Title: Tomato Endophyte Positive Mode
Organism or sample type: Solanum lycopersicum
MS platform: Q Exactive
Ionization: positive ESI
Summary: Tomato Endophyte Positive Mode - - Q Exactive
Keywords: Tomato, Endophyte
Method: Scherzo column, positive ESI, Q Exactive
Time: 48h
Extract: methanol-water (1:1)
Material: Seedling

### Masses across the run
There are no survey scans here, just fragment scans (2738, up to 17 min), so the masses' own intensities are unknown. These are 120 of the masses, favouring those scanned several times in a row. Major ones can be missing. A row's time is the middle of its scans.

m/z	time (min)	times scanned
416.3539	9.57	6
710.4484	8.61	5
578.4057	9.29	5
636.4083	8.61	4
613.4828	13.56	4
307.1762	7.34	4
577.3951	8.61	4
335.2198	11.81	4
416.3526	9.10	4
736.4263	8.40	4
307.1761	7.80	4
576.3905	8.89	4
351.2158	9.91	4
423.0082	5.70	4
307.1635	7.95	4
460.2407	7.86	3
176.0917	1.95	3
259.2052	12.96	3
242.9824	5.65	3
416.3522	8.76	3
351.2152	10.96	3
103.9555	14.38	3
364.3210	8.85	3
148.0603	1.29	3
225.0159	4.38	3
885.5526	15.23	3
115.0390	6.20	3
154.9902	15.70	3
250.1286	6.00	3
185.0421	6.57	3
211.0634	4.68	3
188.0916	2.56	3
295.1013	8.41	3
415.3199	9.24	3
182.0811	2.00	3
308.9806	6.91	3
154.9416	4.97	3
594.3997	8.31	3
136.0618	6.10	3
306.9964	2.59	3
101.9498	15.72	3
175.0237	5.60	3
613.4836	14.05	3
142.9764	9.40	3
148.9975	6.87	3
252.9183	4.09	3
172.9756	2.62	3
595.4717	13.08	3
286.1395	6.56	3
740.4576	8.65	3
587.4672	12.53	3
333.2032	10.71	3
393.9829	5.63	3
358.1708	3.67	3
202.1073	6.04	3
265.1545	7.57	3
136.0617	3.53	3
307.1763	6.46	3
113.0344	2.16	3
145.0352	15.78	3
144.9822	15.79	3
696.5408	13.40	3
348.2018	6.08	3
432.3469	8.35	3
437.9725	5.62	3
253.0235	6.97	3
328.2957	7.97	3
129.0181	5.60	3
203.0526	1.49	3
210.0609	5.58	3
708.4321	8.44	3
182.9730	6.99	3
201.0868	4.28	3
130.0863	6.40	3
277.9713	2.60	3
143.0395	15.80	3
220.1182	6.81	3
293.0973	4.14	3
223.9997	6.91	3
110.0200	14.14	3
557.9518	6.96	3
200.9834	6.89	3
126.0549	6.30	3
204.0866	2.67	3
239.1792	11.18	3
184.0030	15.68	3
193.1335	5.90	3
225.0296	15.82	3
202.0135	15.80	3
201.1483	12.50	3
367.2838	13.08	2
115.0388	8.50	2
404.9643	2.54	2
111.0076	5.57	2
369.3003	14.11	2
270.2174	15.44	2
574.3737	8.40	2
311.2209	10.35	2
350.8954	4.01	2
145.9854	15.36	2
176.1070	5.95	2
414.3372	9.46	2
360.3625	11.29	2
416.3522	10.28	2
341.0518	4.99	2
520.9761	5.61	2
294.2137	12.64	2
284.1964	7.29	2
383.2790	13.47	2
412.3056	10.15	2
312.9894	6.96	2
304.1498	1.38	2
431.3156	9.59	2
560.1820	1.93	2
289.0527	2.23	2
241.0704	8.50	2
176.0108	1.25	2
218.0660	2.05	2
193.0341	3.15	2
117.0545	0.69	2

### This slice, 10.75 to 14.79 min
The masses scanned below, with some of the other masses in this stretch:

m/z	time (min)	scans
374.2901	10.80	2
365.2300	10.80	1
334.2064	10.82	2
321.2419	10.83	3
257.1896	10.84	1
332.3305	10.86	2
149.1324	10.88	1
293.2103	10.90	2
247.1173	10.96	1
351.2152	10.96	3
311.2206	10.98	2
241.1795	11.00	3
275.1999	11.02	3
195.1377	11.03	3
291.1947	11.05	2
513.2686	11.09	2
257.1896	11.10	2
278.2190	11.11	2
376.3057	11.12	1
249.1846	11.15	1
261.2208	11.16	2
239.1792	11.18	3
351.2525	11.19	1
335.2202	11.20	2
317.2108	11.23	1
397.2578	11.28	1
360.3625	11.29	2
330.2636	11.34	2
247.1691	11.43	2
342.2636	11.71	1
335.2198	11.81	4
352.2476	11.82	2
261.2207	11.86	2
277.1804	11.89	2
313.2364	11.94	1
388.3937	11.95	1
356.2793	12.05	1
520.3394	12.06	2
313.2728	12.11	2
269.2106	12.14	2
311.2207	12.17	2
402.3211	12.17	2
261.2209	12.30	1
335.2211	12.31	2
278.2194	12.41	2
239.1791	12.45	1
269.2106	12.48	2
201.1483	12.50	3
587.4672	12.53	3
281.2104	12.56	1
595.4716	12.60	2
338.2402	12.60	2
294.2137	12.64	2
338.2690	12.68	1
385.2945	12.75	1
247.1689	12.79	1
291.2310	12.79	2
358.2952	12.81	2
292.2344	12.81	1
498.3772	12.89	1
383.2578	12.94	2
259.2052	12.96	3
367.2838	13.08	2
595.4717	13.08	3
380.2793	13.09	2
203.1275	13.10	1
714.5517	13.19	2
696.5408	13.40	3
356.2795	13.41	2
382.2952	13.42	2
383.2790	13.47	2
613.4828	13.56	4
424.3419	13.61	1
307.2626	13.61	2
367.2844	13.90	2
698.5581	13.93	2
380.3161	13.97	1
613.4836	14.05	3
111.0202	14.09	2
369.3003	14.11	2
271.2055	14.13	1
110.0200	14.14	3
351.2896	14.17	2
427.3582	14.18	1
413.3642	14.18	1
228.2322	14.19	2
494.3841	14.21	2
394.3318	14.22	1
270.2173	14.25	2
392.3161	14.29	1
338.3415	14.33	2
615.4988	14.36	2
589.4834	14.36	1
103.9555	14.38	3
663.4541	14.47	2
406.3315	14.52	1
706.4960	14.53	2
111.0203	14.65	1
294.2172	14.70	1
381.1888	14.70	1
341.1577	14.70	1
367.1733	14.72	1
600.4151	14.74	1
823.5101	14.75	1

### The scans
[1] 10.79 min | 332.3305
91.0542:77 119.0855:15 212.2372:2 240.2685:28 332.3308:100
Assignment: Benzyl-dimethyl-tetradecylammonium, CCCCCCCCCCCCCC[N+](C)(C)Cc1ccccc1 or a close isomer (C23H42N, [M]+). Confidence 0.98. Likely class: Benzene and substituted derivatives.
Peak formulas, by exact mass: 91.0542 = C7H7+; 119.0855 = C9H11+; 240.2685 = C16H34N+ (C7H8 lost); 332.3308 = precursor

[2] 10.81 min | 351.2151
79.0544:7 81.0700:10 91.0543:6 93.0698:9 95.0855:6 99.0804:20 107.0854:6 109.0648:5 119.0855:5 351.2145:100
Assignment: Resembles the [M+H]+ spectrum of 3-HYDROXY-4-(SUCCIN-2-YL)-CARYOLANE delta-LACTONE (CC12CCC3C(CC3(C)C)C3(C1)OC(=O)CC(C(=O)O)C3CC2, m/z 321.2060); the precursor differs by +CH2O. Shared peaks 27, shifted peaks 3. That gives C20H30O5 ([M+H]+). The link is tentative.
Peak formulas, by exact mass: 79.0544 = C6H7+; 81.0700 = C6H9+; 91.0543 = C7H7+; 93.0698 = C7H9+; 95.0855 = C7H11+; 99.0804 = C6H11O+; 107.0854 = C8H11+; 109.0648 = C7H9O+; 119.0855 = C9H11+; 351.2145 = precursor

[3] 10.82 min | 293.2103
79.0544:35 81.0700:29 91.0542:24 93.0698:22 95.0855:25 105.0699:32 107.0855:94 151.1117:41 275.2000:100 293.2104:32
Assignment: The ion is C18H29O3+. Confidence 1.00.
Peak formulas, by exact mass: 79.0544 = C6H7+; 81.0700 = C6H9+; 91.0542 = C7H7+; 93.0698 = C7H9+; 95.0855 = C7H11+; 105.0699 = C8H9+; 107.0855 = C8H11+; 151.1117 = C10H15O+; 275.2000 = C18H27O2+ (H2O lost); 293.2104 = precursor

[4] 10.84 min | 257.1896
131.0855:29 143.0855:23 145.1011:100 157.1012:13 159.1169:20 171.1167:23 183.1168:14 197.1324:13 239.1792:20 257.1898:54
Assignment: The ion is C18H25O+. Confidence 1.00.
Peak formulas, by exact mass: 131.0855 = C10H11+; 143.0855 = C11H11+; 145.1011 = C11H13+; 157.1012 = C12H13+; 159.1169 = C12H15+ (C6H10O lost); 171.1167 = C13H15+ (C5H10O lost); 183.1168 = C14H15+ (C4H10O lost); 197.1324 = C15H17+ (C3H8O lost); 239.1792 = C18H23+ (H2O lost); 257.1898 = precursor

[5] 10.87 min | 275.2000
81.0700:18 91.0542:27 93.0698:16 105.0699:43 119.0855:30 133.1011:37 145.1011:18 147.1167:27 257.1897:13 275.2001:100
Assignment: The ion is C18H27O2+. Confidence 1.00. Likely class: Fatty Acyls. May be an in-source fragment.
Peak formulas, by exact mass: 81.0700 = C6H9+; 91.0542 = C7H7+; 93.0698 = C7H9+; 105.0699 = C8H9+; 119.0855 = C9H11+; 133.1011 = C10H13+; 145.1011 = C11H13+; 147.1167 = C11H15+; 257.1897 = C18H25O+ (H2O lost); 275.2001 = precursor

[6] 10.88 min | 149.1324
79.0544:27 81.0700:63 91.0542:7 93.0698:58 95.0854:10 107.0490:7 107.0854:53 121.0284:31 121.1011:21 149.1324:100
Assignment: The ion is C11H17+. Confidence 1.00.
Peak formulas, by exact mass: 79.0544 = C6H7+ (C5H10 lost); 81.0700 = C6H9+ (C5H8 lost); 91.0542 = C7H7+ (C4H10 lost); 93.0698 = C7H9+ (C4H8 lost); 95.0854 = C7H11+ (C4H6 lost); 107.0854 = C8H11+ (C3H6 lost); 121.1011 = C9H13+ (C2H4 lost); 149.1324 = precursor

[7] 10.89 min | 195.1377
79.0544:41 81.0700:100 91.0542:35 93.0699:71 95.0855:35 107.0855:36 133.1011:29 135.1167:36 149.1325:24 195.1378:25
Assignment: The ion is C12H19O2+. May be an in-source fragment. Confidence 1.00.
Peak formulas, by exact mass: 79.0544 = C6H7+; 81.0700 = C6H9+; 91.0542 = C7H7+; 93.0699 = C7H9+; 95.0855 = C7H11+; 107.0855 = C8H11+ (C4H8O2 lost); 133.1011 = C10H13+ (C2H6O2 lost); 135.1167 = C10H15+ (C2H4O2 lost); 149.1325 = C11H17+ (CH2O2 lost); 195.1378 = precursor

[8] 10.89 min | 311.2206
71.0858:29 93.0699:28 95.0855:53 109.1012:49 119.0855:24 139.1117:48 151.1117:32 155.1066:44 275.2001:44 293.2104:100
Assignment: The ion is C18H31O4+. Confidence 1.00.
Peak formulas, by exact mass: 71.0858 = C5H11+; 93.0699 = C7H9+; 95.0855 = C7H11+; 109.1012 = C8H13+; 119.0855 = C9H11+; 139.1117 = C9H15O+; 151.1117 = C10H15O+; 155.1066 = C9H15O2+; 275.2001 = C18H27O2+ (2 H2O lost); 293.2104 = C18H29O3+ (H2O lost)

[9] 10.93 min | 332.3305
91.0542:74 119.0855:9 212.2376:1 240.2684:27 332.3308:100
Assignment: Benzyl-dimethyl-tetradecylammonium, CCCCCCCCCCCCCC[N+](C)(C)Cc1ccccc1 or a close isomer (C23H42N, [M]+). Confidence 0.98.
Peak formulas, by exact mass: 91.0542 = C7H7+; 119.0855 = C9H11+; 240.2684 = C16H34N+ (C7H8 lost); 332.3308 = precursor

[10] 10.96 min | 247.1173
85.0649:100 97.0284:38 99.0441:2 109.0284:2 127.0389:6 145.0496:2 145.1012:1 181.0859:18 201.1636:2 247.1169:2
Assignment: The ion is C11H19O6+. Confidence 0.99.
Peak formulas, by exact mass: 85.0649 = C5H9O+; 97.0284 = C5H5O2+; 127.0389 = C6H7O3+; 181.0859 = C10H13O3+; 247.1169 = precursor

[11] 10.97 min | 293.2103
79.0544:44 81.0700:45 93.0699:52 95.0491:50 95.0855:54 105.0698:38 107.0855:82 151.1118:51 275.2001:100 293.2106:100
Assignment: The ion is C18H29O3+. Confidence 1.00.
Peak formulas, by exact mass: 79.0544 = C6H7+; 81.0700 = C6H9+; 93.0699 = C7H9+; 95.0491 = C6H7O+; 95.0855 = C7H11+; 105.0698 = C8H9+; 107.0855 = C8H11+; 151.1118 = C10H15O+; 275.2001 = C18H27O2+ (H2O lost); 293.2106 = precursor

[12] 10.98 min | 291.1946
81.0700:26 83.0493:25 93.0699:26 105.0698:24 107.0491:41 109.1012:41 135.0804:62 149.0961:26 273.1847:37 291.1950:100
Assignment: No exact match. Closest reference: 8-[3-oxo-2-[(E)-pent-2-enyl]cyclopenten-1-yl]octanoic acid, CCC=CCC1=C(CCCCCCCC(=O)O)CCC1=O ([M+H]+ 293.2111), shifted by -2.0157 (-H2). 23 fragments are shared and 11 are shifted. Likely C18H26O3, observed as [M+H]+. Reads as two fewer hydrogens (one more ring or double bond). Treat the relationship as a lead only.
Peak formulas, by exact mass: 81.0700 = C6H9+; 93.0699 = C7H9+; 105.0698 = C8H9+; 107.0491 = C7H7O+; 109.1012 = C8H13+; 135.0804 = C9H11O+; 149.0961 = C10H13O+; 273.1847 = C18H25O2+ (H2O lost); 291.1950 = precursor

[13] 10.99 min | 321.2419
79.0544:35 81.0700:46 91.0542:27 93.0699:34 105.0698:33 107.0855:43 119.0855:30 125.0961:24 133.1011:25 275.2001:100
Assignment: The ion is C20H33O3+. Confidence 1.00.
Peak formulas, by exact mass: 79.0544 = C6H7+; 81.0700 = C6H9+; 91.0542 = C7H7+; 93.0699 = C7H9+; 105.0698 = C8H9+; 107.0855 = C8H11+; 119.0855 = C9H11+; 125.0961 = C8H13O+; 133.1011 = C10H13+; 275.2001 = C18H27O2+ (C2H6O lost)

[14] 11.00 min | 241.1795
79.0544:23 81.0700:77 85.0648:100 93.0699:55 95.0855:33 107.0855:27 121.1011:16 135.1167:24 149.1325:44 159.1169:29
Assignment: The ion is C14H25O3+. Confidence 0.98.
Peak formulas, by exact mass: 79.0544 = C6H7+; 81.0700 = C6H9+; 85.0648 = C5H9O+; 93.0699 = C7H9+; 95.0855 = C7H11+; 107.0855 = C8H11+; 121.1011 = C9H13+; 135.1167 = C10H15+; 149.1325 = C11H17+ (C3H8O3 lost); 159.1169 = C12H15+

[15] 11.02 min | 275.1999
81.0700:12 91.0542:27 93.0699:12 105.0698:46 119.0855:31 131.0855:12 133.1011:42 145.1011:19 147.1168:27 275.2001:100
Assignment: The ion is C18H27O2+. Confidence 1.00.
Peak formulas, by exact mass: 81.0700 = C6H9+; 91.0542 = C7H7+; 93.0699 = C7H9+; 105.0698 = C8H9+; 119.0855 = C9H11+; 131.0855 = C10H11+; 133.1011 = C10H13+; 145.1011 = C11H13+; 147.1168 = C11H15+; 275.2001 = precursor

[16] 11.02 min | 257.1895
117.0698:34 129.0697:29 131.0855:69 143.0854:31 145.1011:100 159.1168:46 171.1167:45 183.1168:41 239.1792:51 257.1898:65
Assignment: The ion is C18H25O+. Confidence 1.00.
Peak formulas, by exact mass: 117.0698 = C9H9+; 129.0697 = C10H9+; 131.0855 = C10H11+; 143.0854 = C11H11+; 145.1011 = C11H13+; 159.1168 = C12H15+ (C6H10O lost); 171.1167 = C13H15+ (C5H10O lost); 183.1168 = C14H15+ (C4H10O lost); 239.1792 = C18H23+ (H2O lost); 257.1898 = precursor

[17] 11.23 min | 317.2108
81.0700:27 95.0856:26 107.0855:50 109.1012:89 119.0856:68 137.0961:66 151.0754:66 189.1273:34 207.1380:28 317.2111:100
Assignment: Level 3: related to the [M+H]+ ion of 6-Oxocativic acid, CC1=CC(=O)C2C(C)(C)CCCC2(C)C1CCC(C)CC(=O)O, with -H4 (-4.0313 Da). 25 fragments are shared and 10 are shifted. Likely C20H28O3, observed as [M+H]+. Treat the relationship as a lead only.
Peak formulas, by exact mass: 81.0700 = C6H9+; 95.0856 = C7H11+; 107.0855 = C8H11+; 109.1012 = C8H13+; 119.0856 = C9H11+; 137.0961 = C9H13O+; 317.2111 = precursor

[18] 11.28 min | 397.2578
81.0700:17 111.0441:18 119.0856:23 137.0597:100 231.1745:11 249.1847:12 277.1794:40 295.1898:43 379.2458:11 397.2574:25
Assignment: The ion is C22H37O6+. Confidence 0.93.
Peak formulas, by exact mass: 81.0700 = C6H9+; 111.0441 = C6H7O2+; 119.0856 = C9H11+; 137.0597 = C8H9O2+; 231.1745 = C16H23O+; 249.1847 = C16H25O2+; 277.1794 = C17H25O3+; 295.1898 = C17H27O4+; 397.2574 = precursor

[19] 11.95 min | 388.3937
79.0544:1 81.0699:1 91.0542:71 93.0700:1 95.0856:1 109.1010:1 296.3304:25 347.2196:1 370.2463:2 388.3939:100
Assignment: The ion is C27H50N+. Confidence 1.00.
Peak formulas, by exact mass: 91.0542 = C7H7+; 296.3304 = C20H42N+ (C7H8 lost); 388.3939 = precursor

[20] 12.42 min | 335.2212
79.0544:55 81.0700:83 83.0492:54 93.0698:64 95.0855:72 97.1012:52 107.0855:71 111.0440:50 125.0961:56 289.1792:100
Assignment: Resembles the [M+H-H2O]+ spectrum of FA 18:3;O2 (m/z 293.2111); the precursor differs by +C2H2O. (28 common, 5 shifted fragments) Ion formula C20H31O4+. The formula is firmer than the structure.
Peak formulas, by exact mass: 79.0544 = C6H7+; 81.0700 = C6H9+; 83.0492 = C5H7O+; 93.0698 = C7H9+; 95.0855 = C7H11+; 97.1012 = C7H13+; 107.0855 = C8H11+; 111.0440 = C6H7O2+; 125.0961 = C8H13O+

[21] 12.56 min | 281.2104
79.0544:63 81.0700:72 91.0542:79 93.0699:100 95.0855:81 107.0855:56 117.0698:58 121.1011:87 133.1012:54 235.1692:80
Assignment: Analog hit: 8-[3-oxo-2-[(E)-pent-2-enyl]cyclopenten-1-yl]octanoic acid | CCC=CCC1=C(CCCCCCCC(=O)O)CCC1=O | [M+H]+ | delta -12.0000 | -C. 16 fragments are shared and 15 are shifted. Formula C17H28O3, [M+H]+. The link is tentative.
Peak formulas, by exact mass: 79.0544 = C6H7+; 81.0700 = C6H9+; 91.0542 = C7H7+; 93.0699 = C7H9+; 95.0855 = C7H11+; 107.0855 = C8H11+; 117.0698 = C9H9+; 121.1011 = C9H13+; 133.1012 = C10H13+

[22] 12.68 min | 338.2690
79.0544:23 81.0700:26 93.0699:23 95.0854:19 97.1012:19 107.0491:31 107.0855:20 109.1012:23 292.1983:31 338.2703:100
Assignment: The ion is C20H36NO3+. Confidence 1.00.
Peak formulas, by exact mass: 79.0544 = C6H7+; 81.0700 = C6H9+; 93.0699 = C7H9+; 95.0854 = C7H11+; 97.1012 = C7H13+; 107.0491 = C7H7O+; 107.0855 = C8H11+; 109.1012 = C8H13+; 338.2703 = precursor

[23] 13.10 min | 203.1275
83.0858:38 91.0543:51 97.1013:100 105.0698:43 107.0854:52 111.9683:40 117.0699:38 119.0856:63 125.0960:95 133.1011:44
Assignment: Ion C10H19O4+, likely [M+H]+ of C10H18O4; structure open. Confidence 0.98.
Structure candidates for C10H18O4 [M+H]+, most likely first: COC(=O)CCCCCCCC(=O)O 30%; Sebacic acid, O=C(O)CCCCCCCCC(=O)O 15%; other 55%
Peak formulas, by exact mass: 83.0858 = C6H11+; 91.0543 = C7H7+; 97.1013 = C7H13+; 105.0698 = C8H9+; 107.0854 = C8H11+; 117.0699 = C9H9+; 119.0856 = C9H11+; 125.0960 = C8H13O+ (C2H6O3 lost)

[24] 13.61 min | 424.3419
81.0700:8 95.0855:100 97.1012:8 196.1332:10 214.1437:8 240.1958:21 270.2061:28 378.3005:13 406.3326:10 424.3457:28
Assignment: The ion is C25H46NO4+. Confidence 0.99.
Peak formulas, by exact mass: 81.0700 = C6H9+; 95.0855 = C7H11+; 97.1012 = C7H13+; 196.1332 = C11H18NO2+; 214.1437 = C11H20NO3+; 240.1958 = C14H26NO2+; 270.2061 = C15H28NO3+; 378.3005 = C23H40NO3+ (C2H6O lost); 406.3326 = C25H44NO3+ (H2O lost); 424.3457 = precursor

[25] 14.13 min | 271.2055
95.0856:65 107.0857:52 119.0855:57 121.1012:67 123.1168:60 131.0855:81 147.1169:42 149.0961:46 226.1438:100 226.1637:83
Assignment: Low-mass fragments fit 149.0961 C10H13O+, 147.1169 C11H15+, 131.0855 C10H11+, 123.1168 C9H15+, 121.1012 C9H13+, 119.0855 C9H11+, 107.0857 C8H11+, 95.0856 C7H11+.

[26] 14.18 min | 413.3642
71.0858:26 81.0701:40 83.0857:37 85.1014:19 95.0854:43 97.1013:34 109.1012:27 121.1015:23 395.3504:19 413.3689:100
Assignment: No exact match. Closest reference: MG 18:1 ([M+H]+ 357.2999), shifted by +56.0626 (+C4H8). 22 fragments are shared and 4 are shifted. Ion C25H49O4+, neutral C25H48O4. Most simply C4H8 more (longer chain), position undetermined. Treat the relationship as a lead only.
Peak formulas, by exact mass: 71.0858 = C5H11+; 81.0701 = C6H9+; 83.0857 = C6H11+; 85.1014 = C6H13+; 95.0854 = C7H11+; 97.1013 = C7H13+; 109.1012 = C8H13+; 121.1015 = C9H13+; 395.3504 = C25H47O3+ (H2O lost)

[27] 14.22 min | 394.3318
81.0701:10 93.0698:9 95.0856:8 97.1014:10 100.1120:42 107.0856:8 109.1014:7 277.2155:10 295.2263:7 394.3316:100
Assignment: The ion is C24H44NO3+. Confidence 0.95.
Peak formulas, by exact mass: 81.0701 = C6H9+; 93.0698 = C7H9+; 95.0856 = C7H11+; 97.1014 = C7H13+; 100.1120 = C6H14N+; 107.0856 = C8H11+; 109.1014 = C8H13+; 277.2155 = C18H29O2+; 295.2263 = C18H31O3+ (C6H13N lost); 394.3316 = precursor

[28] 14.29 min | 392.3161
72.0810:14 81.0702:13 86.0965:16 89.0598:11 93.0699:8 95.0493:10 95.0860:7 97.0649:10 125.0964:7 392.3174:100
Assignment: The ion is C24H42NO3+. Confidence 0.98.
Peak formulas, by exact mass: 72.0810 = C4H10N+; 81.0702 = C6H9+; 86.0965 = C5H12N+; 93.0699 = C7H9+; 95.0493 = C6H7O+; 95.0860 = C7H11+; 97.0649 = C6H9O+; 125.0964 = C8H13O+; 392.3174 = precursor

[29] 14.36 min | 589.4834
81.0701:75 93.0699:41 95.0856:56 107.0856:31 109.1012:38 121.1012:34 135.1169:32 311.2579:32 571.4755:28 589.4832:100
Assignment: The ion is C37H65O5+. Confidence 0.95. Likely class: Glycerolipids.
Peak formulas, by exact mass: 81.0701 = C6H9+; 93.0699 = C7H9+; 95.0856 = C7H11+; 107.0856 = C8H11+; 109.1012 = C8H13+; 121.1012 = C9H13+; 135.1169 = C10H15+; 311.2579 = C19H35O3+; 589.4832 = precursor

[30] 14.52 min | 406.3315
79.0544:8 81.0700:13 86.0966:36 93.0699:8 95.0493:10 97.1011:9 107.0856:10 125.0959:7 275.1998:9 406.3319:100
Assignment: The ion is C25H44NO3+. Confidence 0.99.
Peak formulas, by exact mass: 79.0544 = C6H7+; 81.0700 = C6H9+; 86.0966 = C5H12N+; 93.0699 = C7H9+; 95.0493 = C6H7O+; 97.1011 = C7H13+; 107.0856 = C8H11+; 125.0959 = C8H13O+; 275.1998 = C18H27O2+; 406.3319 = precursor

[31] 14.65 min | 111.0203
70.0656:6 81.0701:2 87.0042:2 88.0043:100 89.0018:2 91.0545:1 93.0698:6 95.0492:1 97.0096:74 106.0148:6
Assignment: Unassigned.

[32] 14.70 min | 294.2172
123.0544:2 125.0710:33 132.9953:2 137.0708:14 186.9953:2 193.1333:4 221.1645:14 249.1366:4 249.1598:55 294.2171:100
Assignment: Precursor loses C2H7N to 249.1598. Tentative formulas, best first: C16H28N3O2+, score 0.85. Assuming C16H28N3O2+: fragment formulas: 249.1598 C14H21N2O2+, 221.1645 C13H21N2O+, 193.1333 C11H17N2O+, 137.0708 C7H9N2O+, 125.0710 C6H9N2O+.

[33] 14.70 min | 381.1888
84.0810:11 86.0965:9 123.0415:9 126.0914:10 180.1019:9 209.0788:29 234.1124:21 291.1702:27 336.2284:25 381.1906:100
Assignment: Low-mass fragments fit 126.0914 C7H12NO+, 86.0965 C5H12N+, 84.0810 C5H10N+.

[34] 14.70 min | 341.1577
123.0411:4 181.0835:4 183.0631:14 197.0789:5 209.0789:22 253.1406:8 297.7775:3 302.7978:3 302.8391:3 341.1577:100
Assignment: Tentative composition C15H26NaO7+. Confidence 0.60.
Peak formulas, by exact mass: 123.0411 = C5H8NaO2+; 181.0835 = C8H14NaO3+; 183.0631 = C7H12NaO4+; 197.0789 = C8H14NaO4+; 209.0789 = C9H14NaO4+; 253.1406 = C12H22NaO4+ (C3H4O3 lost); 341.1577 = precursor

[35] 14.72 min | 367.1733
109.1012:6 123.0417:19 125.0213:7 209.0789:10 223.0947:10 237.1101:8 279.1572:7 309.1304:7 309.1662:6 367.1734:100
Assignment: Tentative composition C17H28NaO7+. This scan alone may not settle the call. Confidence 0.67.
Peak formulas, by exact mass: 109.1012 = C8H13+; 123.0417 = C5H8NaO2+; 125.0213 = C4H6NaO3+; 209.0789 = C9H14NaO4+; 223.0947 = C10H16NaO4+; 237.1101 = C11H18NaO4+; 279.1572 = C14H24NaO4+ (C3H4O3 lost); 309.1304 = C14H22NaO6+ (C3H6O lost); 309.1662 = C15H26NaO5+ (C2H2O2 lost); 367.1734 = precursor

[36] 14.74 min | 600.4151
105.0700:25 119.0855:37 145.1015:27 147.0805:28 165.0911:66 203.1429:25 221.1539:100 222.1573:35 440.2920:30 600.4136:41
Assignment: Low-mass fragments fit 145.1015 C11H13+, 119.0855 C9H11+, 105.0700 C8H9+.

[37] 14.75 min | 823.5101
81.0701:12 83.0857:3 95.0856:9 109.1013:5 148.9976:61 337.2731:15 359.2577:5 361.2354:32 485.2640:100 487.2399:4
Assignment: Low-mass fragments fit 95.0856 C7H11+, 81.0701 C6H9+.

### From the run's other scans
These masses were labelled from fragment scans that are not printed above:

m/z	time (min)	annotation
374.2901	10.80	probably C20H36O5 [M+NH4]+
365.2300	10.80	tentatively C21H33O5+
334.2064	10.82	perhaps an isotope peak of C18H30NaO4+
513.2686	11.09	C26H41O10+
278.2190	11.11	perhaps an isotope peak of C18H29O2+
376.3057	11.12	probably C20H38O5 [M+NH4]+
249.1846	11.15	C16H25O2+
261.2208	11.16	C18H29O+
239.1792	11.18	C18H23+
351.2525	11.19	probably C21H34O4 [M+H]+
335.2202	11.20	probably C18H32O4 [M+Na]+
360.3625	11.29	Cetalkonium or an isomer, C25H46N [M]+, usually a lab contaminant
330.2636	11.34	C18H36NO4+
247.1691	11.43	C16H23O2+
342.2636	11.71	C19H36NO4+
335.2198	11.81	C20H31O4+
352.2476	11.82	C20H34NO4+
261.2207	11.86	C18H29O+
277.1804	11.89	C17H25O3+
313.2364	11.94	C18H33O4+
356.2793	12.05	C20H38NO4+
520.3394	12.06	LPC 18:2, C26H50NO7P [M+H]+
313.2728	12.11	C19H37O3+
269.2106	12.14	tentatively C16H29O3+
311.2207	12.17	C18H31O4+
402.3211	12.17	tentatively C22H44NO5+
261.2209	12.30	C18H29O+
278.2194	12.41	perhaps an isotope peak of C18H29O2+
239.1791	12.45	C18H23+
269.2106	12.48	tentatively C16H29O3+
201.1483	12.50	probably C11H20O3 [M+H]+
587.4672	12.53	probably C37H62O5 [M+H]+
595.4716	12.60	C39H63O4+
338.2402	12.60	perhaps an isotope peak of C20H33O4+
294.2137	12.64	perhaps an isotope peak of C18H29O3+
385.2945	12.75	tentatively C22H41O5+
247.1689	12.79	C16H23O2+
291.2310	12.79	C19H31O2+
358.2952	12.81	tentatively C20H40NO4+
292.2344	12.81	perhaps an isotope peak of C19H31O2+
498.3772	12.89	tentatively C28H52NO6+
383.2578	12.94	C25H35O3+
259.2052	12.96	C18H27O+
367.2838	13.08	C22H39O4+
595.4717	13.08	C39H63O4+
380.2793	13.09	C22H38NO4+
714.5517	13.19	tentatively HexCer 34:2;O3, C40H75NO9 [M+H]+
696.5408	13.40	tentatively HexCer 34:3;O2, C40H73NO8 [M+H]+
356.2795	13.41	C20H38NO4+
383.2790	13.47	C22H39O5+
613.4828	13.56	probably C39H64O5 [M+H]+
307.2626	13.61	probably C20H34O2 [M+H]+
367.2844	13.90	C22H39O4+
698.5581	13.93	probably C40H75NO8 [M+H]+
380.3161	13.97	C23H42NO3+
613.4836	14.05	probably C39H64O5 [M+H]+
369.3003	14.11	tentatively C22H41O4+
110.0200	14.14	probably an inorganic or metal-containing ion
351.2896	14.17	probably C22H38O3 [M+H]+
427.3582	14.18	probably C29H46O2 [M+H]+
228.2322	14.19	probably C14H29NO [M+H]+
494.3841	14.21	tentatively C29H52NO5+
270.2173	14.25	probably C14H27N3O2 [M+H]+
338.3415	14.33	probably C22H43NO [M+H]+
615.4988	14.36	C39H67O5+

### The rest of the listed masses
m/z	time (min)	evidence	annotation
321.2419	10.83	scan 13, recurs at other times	C20H33O3+ (perhaps background, or a peak's tail)
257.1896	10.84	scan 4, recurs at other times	C18H25O+ (perhaps background, or a peak's tail)
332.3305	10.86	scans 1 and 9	Benzyl-dimethyl-tetradecylammonium or an isomer, C23H42N [M]+, usually a lab contaminant
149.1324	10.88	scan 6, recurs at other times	C11H17+ (perhaps background, or a peak's tail)
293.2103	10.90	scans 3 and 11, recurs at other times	C18H29O3+ (perhaps background, or a peak's tail)
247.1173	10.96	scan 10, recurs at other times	C11H19O6+ (perhaps background, or a peak's tail)
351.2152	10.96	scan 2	probably C20H30O5 [M+H]+
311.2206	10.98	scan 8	C18H31O4+
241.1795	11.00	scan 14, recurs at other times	C14H25O3+ (perhaps background, or a peak's tail)
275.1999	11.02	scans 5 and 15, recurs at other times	C18H27O2+ (perhaps background, or a peak's tail)
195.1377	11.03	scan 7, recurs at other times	C12H19O2+ (perhaps background, or a peak's tail)
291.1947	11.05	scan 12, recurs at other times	probably C18H26O3 [M+H]+ (perhaps background, or a peak's tail)
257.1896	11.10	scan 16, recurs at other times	C18H25O+ (perhaps background, or a peak's tail)
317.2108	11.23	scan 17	probably C20H28O3 [M+H]+
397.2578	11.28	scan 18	C22H37O6+
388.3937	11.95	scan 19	C27H50N+
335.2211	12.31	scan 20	C20H31O4+
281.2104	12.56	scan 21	probably C17H28O3 [M+H]+
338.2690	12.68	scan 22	C20H36NO3+
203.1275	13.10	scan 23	probably C10H18O4 [M+H]+
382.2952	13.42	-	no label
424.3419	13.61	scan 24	C25H46NO4+
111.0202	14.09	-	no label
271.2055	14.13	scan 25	no label
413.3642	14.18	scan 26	probably C25H48O4 [M+H]+
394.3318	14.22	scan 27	C24H44NO3+
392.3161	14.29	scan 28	C24H42NO3+
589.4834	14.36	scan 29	C37H65O5+
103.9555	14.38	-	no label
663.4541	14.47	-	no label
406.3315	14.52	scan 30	C25H44NO3+
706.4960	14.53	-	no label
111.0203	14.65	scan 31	no label
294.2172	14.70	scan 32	no label
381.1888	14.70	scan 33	no label
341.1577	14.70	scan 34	tentatively C15H26NaO7+
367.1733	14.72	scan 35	tentatively C17H28NaO7+
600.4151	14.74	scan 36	no label
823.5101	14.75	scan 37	no label